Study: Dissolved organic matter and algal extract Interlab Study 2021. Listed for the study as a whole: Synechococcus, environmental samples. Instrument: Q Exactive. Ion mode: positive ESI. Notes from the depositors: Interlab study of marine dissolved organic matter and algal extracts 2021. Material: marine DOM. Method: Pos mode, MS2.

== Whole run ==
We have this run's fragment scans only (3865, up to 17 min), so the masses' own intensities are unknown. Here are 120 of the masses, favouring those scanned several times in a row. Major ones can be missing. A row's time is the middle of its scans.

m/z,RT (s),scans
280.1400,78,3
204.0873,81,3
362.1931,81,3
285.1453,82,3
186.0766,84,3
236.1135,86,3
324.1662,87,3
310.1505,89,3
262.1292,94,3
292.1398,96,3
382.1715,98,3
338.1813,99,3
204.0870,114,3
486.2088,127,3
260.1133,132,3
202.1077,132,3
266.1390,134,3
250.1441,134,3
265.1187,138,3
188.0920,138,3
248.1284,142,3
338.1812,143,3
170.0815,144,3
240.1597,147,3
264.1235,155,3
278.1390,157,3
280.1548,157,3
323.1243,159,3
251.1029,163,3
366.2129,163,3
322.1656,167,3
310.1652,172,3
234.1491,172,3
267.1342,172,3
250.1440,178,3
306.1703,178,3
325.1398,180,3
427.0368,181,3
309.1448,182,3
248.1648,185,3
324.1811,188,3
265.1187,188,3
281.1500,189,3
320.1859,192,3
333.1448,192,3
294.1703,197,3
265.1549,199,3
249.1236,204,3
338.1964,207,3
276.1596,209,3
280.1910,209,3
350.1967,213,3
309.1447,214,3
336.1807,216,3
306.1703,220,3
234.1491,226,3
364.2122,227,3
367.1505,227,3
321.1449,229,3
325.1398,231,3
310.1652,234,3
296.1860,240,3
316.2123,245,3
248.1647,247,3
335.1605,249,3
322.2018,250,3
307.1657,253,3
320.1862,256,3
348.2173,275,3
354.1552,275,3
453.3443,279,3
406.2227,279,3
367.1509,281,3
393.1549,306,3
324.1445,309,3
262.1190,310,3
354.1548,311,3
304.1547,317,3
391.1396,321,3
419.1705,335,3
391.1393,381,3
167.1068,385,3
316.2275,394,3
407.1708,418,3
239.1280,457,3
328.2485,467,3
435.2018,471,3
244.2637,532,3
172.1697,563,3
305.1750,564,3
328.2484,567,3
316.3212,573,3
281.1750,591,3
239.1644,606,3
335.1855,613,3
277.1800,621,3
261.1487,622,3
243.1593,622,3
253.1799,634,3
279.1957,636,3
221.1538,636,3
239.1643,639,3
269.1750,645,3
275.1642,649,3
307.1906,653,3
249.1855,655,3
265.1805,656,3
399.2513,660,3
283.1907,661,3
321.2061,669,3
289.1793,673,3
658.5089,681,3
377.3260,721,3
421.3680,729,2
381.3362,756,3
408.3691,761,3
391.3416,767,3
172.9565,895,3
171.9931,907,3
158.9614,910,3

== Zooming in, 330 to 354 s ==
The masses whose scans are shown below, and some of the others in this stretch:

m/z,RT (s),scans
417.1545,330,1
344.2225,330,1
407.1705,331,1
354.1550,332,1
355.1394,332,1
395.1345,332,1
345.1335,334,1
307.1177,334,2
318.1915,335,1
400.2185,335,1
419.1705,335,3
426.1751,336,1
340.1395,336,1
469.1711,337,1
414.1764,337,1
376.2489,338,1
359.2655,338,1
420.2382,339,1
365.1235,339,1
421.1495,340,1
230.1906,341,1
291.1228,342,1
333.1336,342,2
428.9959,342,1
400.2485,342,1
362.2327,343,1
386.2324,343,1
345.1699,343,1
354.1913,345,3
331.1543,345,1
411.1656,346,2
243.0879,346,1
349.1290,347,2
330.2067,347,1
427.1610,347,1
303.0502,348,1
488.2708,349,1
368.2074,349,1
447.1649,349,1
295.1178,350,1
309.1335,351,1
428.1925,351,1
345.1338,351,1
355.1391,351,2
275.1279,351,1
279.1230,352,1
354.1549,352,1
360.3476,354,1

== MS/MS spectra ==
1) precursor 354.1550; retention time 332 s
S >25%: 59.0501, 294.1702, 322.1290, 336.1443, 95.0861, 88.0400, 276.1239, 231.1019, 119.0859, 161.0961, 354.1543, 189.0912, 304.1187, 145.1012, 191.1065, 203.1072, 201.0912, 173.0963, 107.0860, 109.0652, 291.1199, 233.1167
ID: Composition C17H24NO7+; not identified further. Estimated probability 0.97.
Peak formulas, by exact mass: m/z 59.0501 C3H7O+; m/z 88.0400 C3H6NO2+; m/z 95.0861 C7H11+; m/z 107.0860 C8H11+; m/z 109.0652 C7H9O+; m/z 119.0859 C9H11+; m/z 145.1012 C11H13+; m/z 161.0961 C11H13O+ loss of C6H11NO6; m/z 173.0963 C12H13O+ loss of C5H11NO6; m/z 189.0912 C12H13O2+ loss of C5H11NO5; m/z 191.1065 C12H15O2+ loss of C5H9NO5; m/z 201.0912 C13H13O2+ loss of C4H11NO5; m/z 203.1072 C13H15O2+ loss of C4H9NO5; m/z 231.1019 C14H15O3+ loss of C3H9NO4; m/z 233.1167 C14H17O3+ loss of C3H7NO4; m/z 276.1239 C15H18NO4+ loss of C2H6O3; m/z 304.1187 C16H18NO5+; m/z 322.1290 C16H20NO6+ loss of CH4O; m/z 336.1443 C17H22NO6+ loss of H2O; m/z 354.1543 C17H24NO7+ precursor

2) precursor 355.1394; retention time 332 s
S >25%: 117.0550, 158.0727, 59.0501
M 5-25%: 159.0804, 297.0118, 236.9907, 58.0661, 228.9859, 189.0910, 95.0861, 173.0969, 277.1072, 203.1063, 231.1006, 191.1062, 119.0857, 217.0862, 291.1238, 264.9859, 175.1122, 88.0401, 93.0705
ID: Composition C17H23O8+; not identified further. This ion alone may not settle the call. Estimated probability 0.91.
Peak formulas, by exact mass: m/z 59.0501 C3H7O+; m/z 93.0705 C7H9+; m/z 95.0861 C7H11+; m/z 117.0550 C5H9O3+; m/z 119.0857 C9H11+; m/z 158.0727 C11H10O+•; m/z 159.0804 C11H11O+ loss of C6H12O7; m/z 173.0969 C12H13O+ loss of C5H10O7; m/z 175.1122 C12H15O+ loss of C5H8O7; m/z 189.0910 C12H13O2+ loss of C5H10O6; m/z 203.1063 C13H15O2+ loss of C4H8O6; m/z 217.0862 C13H13O3+ loss of C4H10O5; m/z 277.1072 C15H17O5+ loss of C2H6O3; m/z 291.1238 C16H19O5+ loss of CH2O2 + H2O

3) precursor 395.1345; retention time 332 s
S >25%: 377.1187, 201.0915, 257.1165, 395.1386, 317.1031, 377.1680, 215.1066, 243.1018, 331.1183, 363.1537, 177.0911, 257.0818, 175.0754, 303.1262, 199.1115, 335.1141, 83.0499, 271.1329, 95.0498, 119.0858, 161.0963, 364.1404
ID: Likely formula C19H22O9 ([M+H]+, ion C19H23O9+). Estimated probability 0.84.
Peak formulas, by exact mass: m/z 83.0499 C5H7O+; m/z 95.0498 C6H7O+; m/z 119.0858 C9H11+; m/z 161.0963 C11H13O+; m/z 175.0754 C11H11O2+; m/z 177.0911 C11H13O2+; m/z 199.1115 C14H15O+ loss of C5H8O8; m/z 201.0915 C13H13O2+ loss of C6H10O7; m/z 215.1066 C14H15O2+ loss of C5H8O7; m/z 243.1018 C15H15O3+ loss of C4H8O6; m/z 257.0818 C15H13O4+ loss of C4H10O5; m/z 271.1329 C17H19O3+ loss of C2H4O6; m/z 317.1031 C17H17O6+ loss of C2H6O3; m/z 331.1183 C18H19O6+ loss of CH2O2 + H2O; m/z 335.1141 C17H19O7+ loss of C2H4O2; m/z 395.1386 C19H23O9+ precursor

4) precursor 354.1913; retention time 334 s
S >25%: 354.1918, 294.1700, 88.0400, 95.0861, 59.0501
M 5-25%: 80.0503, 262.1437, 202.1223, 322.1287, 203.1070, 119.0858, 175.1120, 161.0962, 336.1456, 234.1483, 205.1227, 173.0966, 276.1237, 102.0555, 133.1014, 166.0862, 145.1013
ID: Likely formula C18H27NO6 ([M+H]+, ion C18H28NO6+). Estimated probability 0.86.
Peak formulas, by exact mass: m/z 59.0501 C3H7O+; m/z 80.0503 C5H6N+; m/z 88.0400 C3H6NO2+; m/z 95.0861 C7H11+; m/z 102.0555 C4H8NO2+; m/z 119.0858 C9H11+; m/z 145.1013 C11H13+; m/z 161.0962 C11H13O+ loss of C7H15NO5; m/z 166.0862 C9H12NO2+ loss of C9H16O4; m/z 173.0966 C12H13O+ loss of C6H15NO5; m/z 175.1120 C12H15O+ loss of C6H13NO5; m/z 202.1223 C13H16NO+ loss of C5H12O5; m/z 203.1070 C13H15O2+ loss of C5H13NO4; m/z 205.1227 C13H17O2+ loss of C5H11NO4; m/z 262.1437 C15H20NO3+ loss of C3H8O3; m/z 276.1237 C15H18NO4+; m/z 294.1700 C16H24NO4+ loss of C2H4O2; m/z 354.1918 C18H28NO6+ precursor

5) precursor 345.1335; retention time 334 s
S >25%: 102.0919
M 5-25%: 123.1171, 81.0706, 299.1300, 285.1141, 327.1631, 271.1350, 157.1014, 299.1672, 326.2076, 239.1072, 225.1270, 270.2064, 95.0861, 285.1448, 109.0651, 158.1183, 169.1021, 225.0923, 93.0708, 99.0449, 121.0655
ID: Ion formula probably C19H21O6+. Estimated probability 0.84.
Peak formulas, by exact mass: m/z 81.0706 C6H9+; m/z 93.0708 C7H9+; m/z 95.0861 C7H11+; m/z 99.0449 C5H7O2+; m/z 109.0651 C7H9O+; m/z 121.0655 C8H9O+; m/z 123.1171 C9H15+; m/z 157.1014 C12H13+ loss of C7H8O6; m/z 169.1021 C13H13+ loss of C6H8O6; m/z 225.0923 C15H13O2+ loss of C4H8O4; m/z 225.1270 C16H17O+ loss of C3H4O5; m/z 239.1072 C16H15O2+ loss of C3H6O4; m/z 271.1350 C17H19O3+ loss of C2H2O3; m/z 285.1141 C17H17O4+ loss of C2H4O2; m/z 299.1300 C18H19O4+ loss of CH2O2

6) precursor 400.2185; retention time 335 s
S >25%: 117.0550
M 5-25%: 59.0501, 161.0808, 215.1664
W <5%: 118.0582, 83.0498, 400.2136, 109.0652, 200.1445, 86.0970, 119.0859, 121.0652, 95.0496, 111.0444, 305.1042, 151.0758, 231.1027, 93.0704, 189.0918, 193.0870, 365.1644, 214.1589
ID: [M+NH4]+ of C16H30O10; best candidate, uncertain: COC(=O)COCCOCCOCCOCCOCCOCC(=O)OC. Estimated probability 0.58.
Peak formulas, by exact mass: m/z 59.0501 C3H7O+; m/z 117.0550 C5H9O3+; m/z 161.0808 C7H13O4+
Ranked candidates for C16H30O10 [M+NH4]+: COC(=O)COCCOCCOCCOCCOCCOCC(=O)OC (0.58); none of these (0.42)

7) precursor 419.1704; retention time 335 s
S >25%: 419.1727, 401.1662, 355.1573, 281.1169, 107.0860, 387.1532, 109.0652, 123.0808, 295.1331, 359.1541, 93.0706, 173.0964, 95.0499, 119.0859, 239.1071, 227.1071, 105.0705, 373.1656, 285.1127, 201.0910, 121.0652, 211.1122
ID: Likely formula C22H26O8 ([M+H]+, ion C22H27O8+). Estimated probability 0.71.
Peak formulas, by exact mass: m/z 93.0706 C7H9+; m/z 95.0499 C6H7O+; m/z 105.0705 C8H9+; m/z 107.0860 C8H11+; m/z 109.0652 C7H9O+; m/z 119.0859 C9H11+; m/z 121.0652 C8H9O+; m/z 173.0964 C12H13O+; m/z 201.0910 C13H13O2+; m/z 211.1122 C15H15O+; m/z 227.1071 C15H15O2+ loss of C7H12O6; m/z 239.1071 C16H15O2+ loss of C6H12O6; m/z 281.1169 C18H17O3+ loss of C4H10O5; m/z 285.1127 C17H17O4+ loss of C5H10O4; m/z 295.1331 C19H19O3+ loss of C3H8O5; m/z 355.1573 C21H23O5+ loss of CH2O2 + H2O; m/z 373.1656 C21H25O6+ loss of CH2O2; m/z 419.1727 C22H27O8+ precursor

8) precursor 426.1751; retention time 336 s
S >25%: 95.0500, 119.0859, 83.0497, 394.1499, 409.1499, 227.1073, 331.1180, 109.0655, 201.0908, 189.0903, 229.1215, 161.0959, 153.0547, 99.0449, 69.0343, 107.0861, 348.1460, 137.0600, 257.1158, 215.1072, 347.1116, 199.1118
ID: Composition C20H28NO9+; not identified further. A better scan would help confirm this. Estimated probability 0.95.
Peak formulas, by exact mass: m/z 69.0343 C4H5O+; m/z 83.0497 C5H7O+; m/z 95.0500 C6H7O+; m/z 99.0449 C5H7O2+; m/z 107.0861 C8H11+; m/z 109.0655 C7H9O+; m/z 119.0859 C9H11+; m/z 137.0600 C8H9O2+; m/z 153.0547 C8H9O3+; m/z 161.0959 C11H13O+; m/z 199.1118 C14H15O+; m/z 201.0908 C13H13O2+; m/z 215.1072 C14H15O2+; m/z 227.1073 C15H15O2+ loss of C5H13NO7; m/z 331.1180 C18H19O6+; m/z 348.1460 C18H22NO6+ loss of C2H6O3; m/z 394.1499 C19H24NO8+ loss of CH4O; m/z 409.1499 C20H25O9+ loss of NH3

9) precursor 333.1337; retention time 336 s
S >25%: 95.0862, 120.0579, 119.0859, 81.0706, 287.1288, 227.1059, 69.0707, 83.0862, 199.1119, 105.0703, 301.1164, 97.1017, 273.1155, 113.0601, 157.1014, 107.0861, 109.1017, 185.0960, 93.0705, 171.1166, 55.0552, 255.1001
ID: Composition C18H21O6+; not identified further. Estimated probability 1.00.
Peak formulas, by exact mass: m/z 55.0552 C4H7+; m/z 69.0707 C5H9+; m/z 81.0706 C6H9+; m/z 83.0862 C6H11+; m/z 93.0705 C7H9+; m/z 95.0862 C7H11+; m/z 97.1017 C7H13+; m/z 105.0703 C8H9+; m/z 107.0861 C8H11+; m/z 109.1017 C8H13+; m/z 113.0601 C6H9O2+; m/z 119.0859 C9H11+; m/z 120.0579 C8H8O+•; m/z 157.1014 C12H13+ loss of C6H8O6; m/z 171.1166 C13H15+ loss of C5H6O6; m/z 185.0960 C13H13O+ loss of C5H8O5; m/z 199.1119 C14H15O+ loss of C4H6O5; m/z 287.1288 C17H19O4+ loss of CH2O2

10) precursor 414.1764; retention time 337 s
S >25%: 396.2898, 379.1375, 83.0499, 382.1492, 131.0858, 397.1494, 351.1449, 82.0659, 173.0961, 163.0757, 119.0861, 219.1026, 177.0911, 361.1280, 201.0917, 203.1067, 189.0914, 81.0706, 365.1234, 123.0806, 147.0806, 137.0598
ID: Composition C19H28NO9+; not identified further. Estimated probability 1.00.
Peak formulas, by exact mass: m/z 81.0706 C6H9+; m/z 83.0499 C5H7O+; m/z 119.0861 C9H11+; m/z 131.0858 C10H11+; m/z 137.0598 C8H9O2+; m/z 147.0806 C10H11O+; m/z 163.0757 C10H11O2+; m/z 173.0961 C12H13O+; m/z 177.0911 C11H13O2+; m/z 189.0914 C12H13O2+; m/z 201.0917 C13H13O2+; m/z 203.1067 C13H15O2+; m/z 219.1026 C13H15O3+ loss of C6H13NO6; m/z 351.1449 C18H23O7+ loss of CH5NO2; m/z 361.1280 C19H21O7+ loss of 2 H2O + NH3; m/z 365.1234 C18H21O8+; m/z 382.1492 C18H24NO8+ loss of CH4O; m/z 397.1494 C19H25O9+ loss of NH3

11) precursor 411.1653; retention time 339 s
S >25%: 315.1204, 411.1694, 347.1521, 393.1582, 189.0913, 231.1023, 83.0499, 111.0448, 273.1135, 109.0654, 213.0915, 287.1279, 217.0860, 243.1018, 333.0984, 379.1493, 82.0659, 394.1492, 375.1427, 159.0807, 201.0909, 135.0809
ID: Likely formula C20H26O9 ([M+H]+, ion C20H27O9+). Estimated probability 0.86.
Peak formulas, by exact mass: m/z 83.0499 C5H7O+; m/z 109.0654 C7H9O+; m/z 111.0448 C6H7O2+; m/z 135.0809 C9H11O+; m/z 159.0807 C11H11O+; m/z 189.0913 C12H13O2+; m/z 201.0909 C13H13O2+; m/z 213.0915 C14H13O2+ loss of C6H14O7; m/z 217.0860 C13H13O3+ loss of C7H14O6; m/z 231.1023 C14H15O3+ loss of C6H12O6; m/z 243.1018 C15H15O3+ loss of C5H12O6; m/z 273.1135 C16H17O4+ loss of C4H10O5; m/z 287.1279 C17H19O4+ loss of C3H8O5; m/z 333.0984 C17H17O7+; m/z 347.1521 C19H23O6+ loss of CH2O2 + H2O; m/z 393.1582 C20H25O8+ loss of H2O; m/z 411.1694 C20H27O9+ precursor

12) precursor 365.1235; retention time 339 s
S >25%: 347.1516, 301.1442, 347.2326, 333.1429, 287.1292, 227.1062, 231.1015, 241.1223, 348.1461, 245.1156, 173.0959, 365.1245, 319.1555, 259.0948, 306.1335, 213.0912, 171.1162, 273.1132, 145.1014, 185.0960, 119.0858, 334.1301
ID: Likely calcium adduct ion: CaC16H25N2O3S+. Estimated probability 0.61.

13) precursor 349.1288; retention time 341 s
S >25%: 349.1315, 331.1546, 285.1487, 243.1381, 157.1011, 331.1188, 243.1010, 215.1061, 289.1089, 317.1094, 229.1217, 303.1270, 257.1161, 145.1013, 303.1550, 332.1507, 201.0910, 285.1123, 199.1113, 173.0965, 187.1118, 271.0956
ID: Ion formula probably C18H21O7+. Estimated probability 0.75.
Peak formulas, by exact mass: m/z 145.1013 C11H13+; m/z 157.1011 C12H13+ loss of C6H8O7; m/z 173.0965 C12H13O+ loss of C6H8O6; m/z 187.1118 C13H15O+ loss of C5H6O6; m/z 199.1113 C14H15O+ loss of C4H6O6; m/z 201.0910 C13H13O2+ loss of C5H8O5; m/z 243.1381 C16H19O2+ loss of C2H2O5; m/z 285.1123 C17H17O4+ loss of CH2O2 + H2O; m/z 289.1089 C16H17O5+ loss of C2H4O2; m/z 331.1188 C18H19O6+ loss of H2O; m/z 349.1315 C18H21O7+ precursor

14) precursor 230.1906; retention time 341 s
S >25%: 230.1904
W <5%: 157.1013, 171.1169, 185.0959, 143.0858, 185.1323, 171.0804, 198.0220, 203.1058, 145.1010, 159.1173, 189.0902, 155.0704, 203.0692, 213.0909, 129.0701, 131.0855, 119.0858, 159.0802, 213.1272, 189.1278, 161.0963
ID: Ion formula probably C16H24N+.

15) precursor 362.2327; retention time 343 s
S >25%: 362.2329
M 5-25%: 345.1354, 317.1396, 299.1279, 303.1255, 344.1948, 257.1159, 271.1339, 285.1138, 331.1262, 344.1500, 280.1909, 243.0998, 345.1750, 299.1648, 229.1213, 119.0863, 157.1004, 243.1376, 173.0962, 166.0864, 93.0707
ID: Ion formula probably C21H32NO4+. The call may need more than this one scan.

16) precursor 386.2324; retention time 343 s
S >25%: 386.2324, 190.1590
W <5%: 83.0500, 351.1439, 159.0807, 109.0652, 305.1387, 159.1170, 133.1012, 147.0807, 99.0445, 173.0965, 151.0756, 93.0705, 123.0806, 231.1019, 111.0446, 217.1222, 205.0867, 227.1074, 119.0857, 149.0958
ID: Tentative formulas, best first: C23H32NO4+ 0.82. Assuming C23H32NO4+: fragments: 231.1019 C14H15O3+, 227.1074 C15H15O2+, 217.1222 C14H17O2+, 205.0867 C12H13O3+, 190.1590 C13H20N+, 173.0965 C12H13O+, 159.1170 C12H15+, 159.0807 C11H11O+, 151.0756 C9H11O2+, 149.0958 C10H13O+, 147.0807 C10H11O+, 119.0857 C9H11+, 111.0446 C6H7O2+, 109.0652 C7H9O+, 99.0445 C5H7O2+, 93.0705 C7H9+, 83.0500 C5H7O+.

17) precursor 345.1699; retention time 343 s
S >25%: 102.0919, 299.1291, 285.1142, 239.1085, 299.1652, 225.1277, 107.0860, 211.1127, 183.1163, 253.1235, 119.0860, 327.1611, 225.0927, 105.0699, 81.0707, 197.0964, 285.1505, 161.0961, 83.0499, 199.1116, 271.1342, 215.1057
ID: Likely formula C20H24O5 ([M+H]+, ion C20H25O5+). Estimated probability 0.95.
Peak formulas, by exact mass: m/z 81.0707 C6H9+; m/z 83.0499 C5H7O+; m/z 105.0699 C8H9+; m/z 107.0860 C8H11+; m/z 119.0860 C9H11+; m/z 161.0961 C11H13O+ loss of C9H12O4; m/z 197.0964 C14H13O+ loss of C6H12O4; m/z 199.1116 C14H15O+ loss of C6H10O4; m/z 211.1127 C15H15O+ loss of C5H10O4; m/z 225.0927 C15H13O2+ loss of C5H12O3; m/z 225.1277 C16H17O+ loss of C4H8O4; m/z 239.1085 C16H15O2+ loss of C4H10O3; m/z 253.1235 C17H17O2+ loss of C3H8O3; m/z 271.1342 C17H19O3+ loss of C3H6O2; m/z 285.1142 C17H17O4+ loss of C3H8O; m/z 285.1505 C18H21O3+ loss of C2H4O2; m/z 299.1291 C18H19O4+ loss of C2H6O; m/z 299.1652 C19H23O3+ loss of CH2O2; m/z 327.1611 C20H23O4+ loss of H2O

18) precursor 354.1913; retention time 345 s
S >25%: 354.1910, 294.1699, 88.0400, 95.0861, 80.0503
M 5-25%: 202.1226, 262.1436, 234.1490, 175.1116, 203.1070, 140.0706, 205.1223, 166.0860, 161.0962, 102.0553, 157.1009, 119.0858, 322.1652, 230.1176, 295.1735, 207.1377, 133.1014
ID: Likely formula C18H27NO6 ([M+H]+, ion C18H28NO6+). Estimated probability 0.97.
Peak formulas, by exact mass: m/z 80.0503 C5H6N+; m/z 88.0400 C3H6NO2+; m/z 95.0861 C7H11+; m/z 102.0553 C4H8NO2+; m/z 119.0858 C9H11+; m/z 140.0706 C7H10NO2+; m/z 157.1009 C12H13+ loss of C6H15NO6; m/z 161.0962 C11H13O+ loss of C7H15NO5; m/z 166.0860 C9H12NO2+ loss of C9H16O4; m/z 175.1116 C12H15O+ loss of C6H13NO5; m/z 202.1226 C13H16NO+ loss of C5H12O5; m/z 203.1070 C13H15O2+ loss of C5H13NO4; m/z 205.1223 C13H17O2+ loss of C5H11NO4; m/z 207.1377 C13H19O2+ loss of C5H9NO4; m/z 234.1490 C14H20NO2+ loss of C4H8O4; m/z 262.1436 C15H20NO3+ loss of C3H8O3; m/z 294.1699 C16H24NO4+ loss of C2H4O2; m/z 322.1652 C17H24NO5+ loss of CH4O; m/z 354.1910 C18H28NO6+ precursor
Ranked candidates for C18H27NO6 [M+H]+: COC(=O)CC1C(C(C)=CC=CC(C)C(=O)OC)CNC1C(=O)OC (in silico) (0.14); none of these (0.86)

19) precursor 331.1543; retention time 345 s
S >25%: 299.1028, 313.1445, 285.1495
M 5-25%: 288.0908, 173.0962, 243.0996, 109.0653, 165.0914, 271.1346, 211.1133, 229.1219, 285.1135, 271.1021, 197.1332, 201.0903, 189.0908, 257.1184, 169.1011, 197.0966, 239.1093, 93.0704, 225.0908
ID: Likely formula C19H22O5 ([M+H]+, ion C19H23O5+). Estimated probability 0.87.
Peak formulas, by exact mass: m/z 93.0704 C7H9+; m/z 109.0653 C7H9O+; m/z 165.0914 C10H13O2+ loss of C9H10O3; m/z 169.1011 C13H13+ loss of C6H10O5; m/z 173.0962 C12H13O+ loss of C7H10O4; m/z 189.0908 C12H13O2+ loss of C7H10O3; m/z 197.0966 C14H13O+ loss of C5H10O4; m/z 197.1332 C15H17+ loss of C4H6O5; m/z 211.1133 C15H15O+ loss of C4H8O4; m/z 225.0908 C15H13O2+ loss of C4H10O3; m/z 229.1219 C15H17O2+ loss of C4H6O3; m/z 257.1184 C16H17O3+ loss of C3H6O2; m/z 271.1346 C17H19O3+ loss of C2H4O2; m/z 285.1135 C17H17O4+ loss of C2H6O; m/z 285.1495 C18H21O3+ loss of CH2O2; m/z 313.1445 C19H21O4+ loss of H2O

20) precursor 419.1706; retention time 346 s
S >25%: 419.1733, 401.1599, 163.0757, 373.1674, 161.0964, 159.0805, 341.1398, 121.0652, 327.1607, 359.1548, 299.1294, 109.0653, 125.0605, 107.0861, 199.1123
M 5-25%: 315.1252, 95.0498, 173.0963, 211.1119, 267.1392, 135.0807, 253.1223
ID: Composition C22H27O8+; not identified further. Estimated probability 0.99.
Peak formulas, by exact mass: m/z 95.0498 C6H7O+; m/z 107.0861 C8H11+; m/z 109.0653 C7H9O+; m/z 121.0652 C8H9O+; m/z 125.0605 C7H9O2+; m/z 135.0807 C9H11O+; m/z 159.0805 C11H11O+; m/z 161.0964 C11H13O+; m/z 163.0757 C10H11O2+; m/z 173.0963 C12H13O+; m/z 199.1123 C14H15O+; m/z 211.1119 C15H15O+; m/z 253.1223 C17H17O2+ loss of C5H10O6; m/z 267.1392 C18H19O2+ loss of C4H8O6; m/z 299.1294 C18H19O4+ loss of C4H8O4; m/z 315.1252 C18H19O5+ loss of C4H8O3; m/z 327.1607 C20H23O4+ loss of C2H4O4; m/z 341.1398 C20H21O5+ loss of C2H6O3; m/z 373.1674 C21H25O6+ loss of CH2O2; m/z 401.1599 C22H25O7+ loss of H2O; m/z 419.1733 C22H27O8+ precursor

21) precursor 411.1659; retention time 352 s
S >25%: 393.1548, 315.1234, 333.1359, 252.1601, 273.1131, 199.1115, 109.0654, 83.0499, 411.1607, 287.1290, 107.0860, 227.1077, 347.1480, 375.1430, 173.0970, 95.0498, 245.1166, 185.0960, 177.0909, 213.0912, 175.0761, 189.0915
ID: Likely formula C20H26O9 ([M+H]+, ion C20H27O9+). Estimated probability 0.96.
Peak formulas, by exact mass: m/z 83.0499 C5H7O+; m/z 95.0498 C6H7O+; m/z 107.0860 C8H11+; m/z 109.0654 C7H9O+; m/z 173.0970 C12H13O+; m/z 175.0761 C11H11O2+; m/z 177.0909 C11H13O2+; m/z 185.0960 C13H13O+; m/z 189.0915 C12H13O2+; m/z 199.1115 C14H15O+; m/z 213.0912 C14H13O2+ loss of C6H14O7; m/z 227.1077 C15H15O2+ loss of C5H12O7; m/z 273.1131 C16H17O4+ loss of C4H10O5; m/z 287.1290 C17H19O4+ loss of C3H8O5; m/z 315.1234 C18H19O5+; m/z 333.1359 C18H21O6+ loss of C2H6O3; m/z 393.1548 C20H25O8+ loss of H2O

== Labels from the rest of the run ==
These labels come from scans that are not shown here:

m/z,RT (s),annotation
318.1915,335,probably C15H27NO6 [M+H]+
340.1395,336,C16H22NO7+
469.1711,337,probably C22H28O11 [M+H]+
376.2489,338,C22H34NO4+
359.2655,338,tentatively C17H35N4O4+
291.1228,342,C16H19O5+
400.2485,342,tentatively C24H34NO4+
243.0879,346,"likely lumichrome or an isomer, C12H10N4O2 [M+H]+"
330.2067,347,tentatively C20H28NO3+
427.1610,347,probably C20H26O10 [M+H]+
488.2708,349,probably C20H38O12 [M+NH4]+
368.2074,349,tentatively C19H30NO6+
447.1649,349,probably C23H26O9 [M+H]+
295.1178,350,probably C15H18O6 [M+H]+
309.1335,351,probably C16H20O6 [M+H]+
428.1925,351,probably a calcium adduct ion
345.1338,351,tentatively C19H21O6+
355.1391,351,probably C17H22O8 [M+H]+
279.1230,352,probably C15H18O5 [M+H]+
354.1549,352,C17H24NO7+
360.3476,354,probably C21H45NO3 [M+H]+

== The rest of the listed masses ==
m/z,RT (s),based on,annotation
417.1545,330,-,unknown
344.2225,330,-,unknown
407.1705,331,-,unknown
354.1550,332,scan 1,C17H24NO7+
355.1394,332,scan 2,probably C17H23O8+
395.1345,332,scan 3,probably C19H22O9 [M+H]+
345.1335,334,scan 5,tentatively C19H21O6+
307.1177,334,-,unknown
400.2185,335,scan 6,"tentatively COC(=O)COCCOCCOCCOCCOCCOCC(=O)OC, C16H30O10 [M+NH4]+, usually a lab contaminant"
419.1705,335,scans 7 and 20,probably C22H26O8 [M+H]+
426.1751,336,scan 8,probably C20H28NO9+
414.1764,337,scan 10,C19H28NO9+
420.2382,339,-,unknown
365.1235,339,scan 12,probably a calcium adduct ion
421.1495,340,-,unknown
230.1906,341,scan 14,tentatively C16H24N+
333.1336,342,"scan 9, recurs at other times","C18H21O6+ (perhaps background, or a peak's tail)"
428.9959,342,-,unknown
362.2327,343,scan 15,tentatively C21H32NO4+
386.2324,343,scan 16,unknown
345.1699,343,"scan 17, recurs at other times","probably C20H24O5 [M+H]+ (perhaps background, or a peak's tail)"
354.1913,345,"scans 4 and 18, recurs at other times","probably C18H27NO6 [M+H]+ (perhaps background, or a peak's tail)"
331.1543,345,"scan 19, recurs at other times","probably C19H22O5 [M+H]+ (perhaps background, or a peak's tail)"
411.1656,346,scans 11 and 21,probably C20H26O9 [M+H]+
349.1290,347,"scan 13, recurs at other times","tentatively C18H21O7+ (perhaps background, or a peak's tail)"
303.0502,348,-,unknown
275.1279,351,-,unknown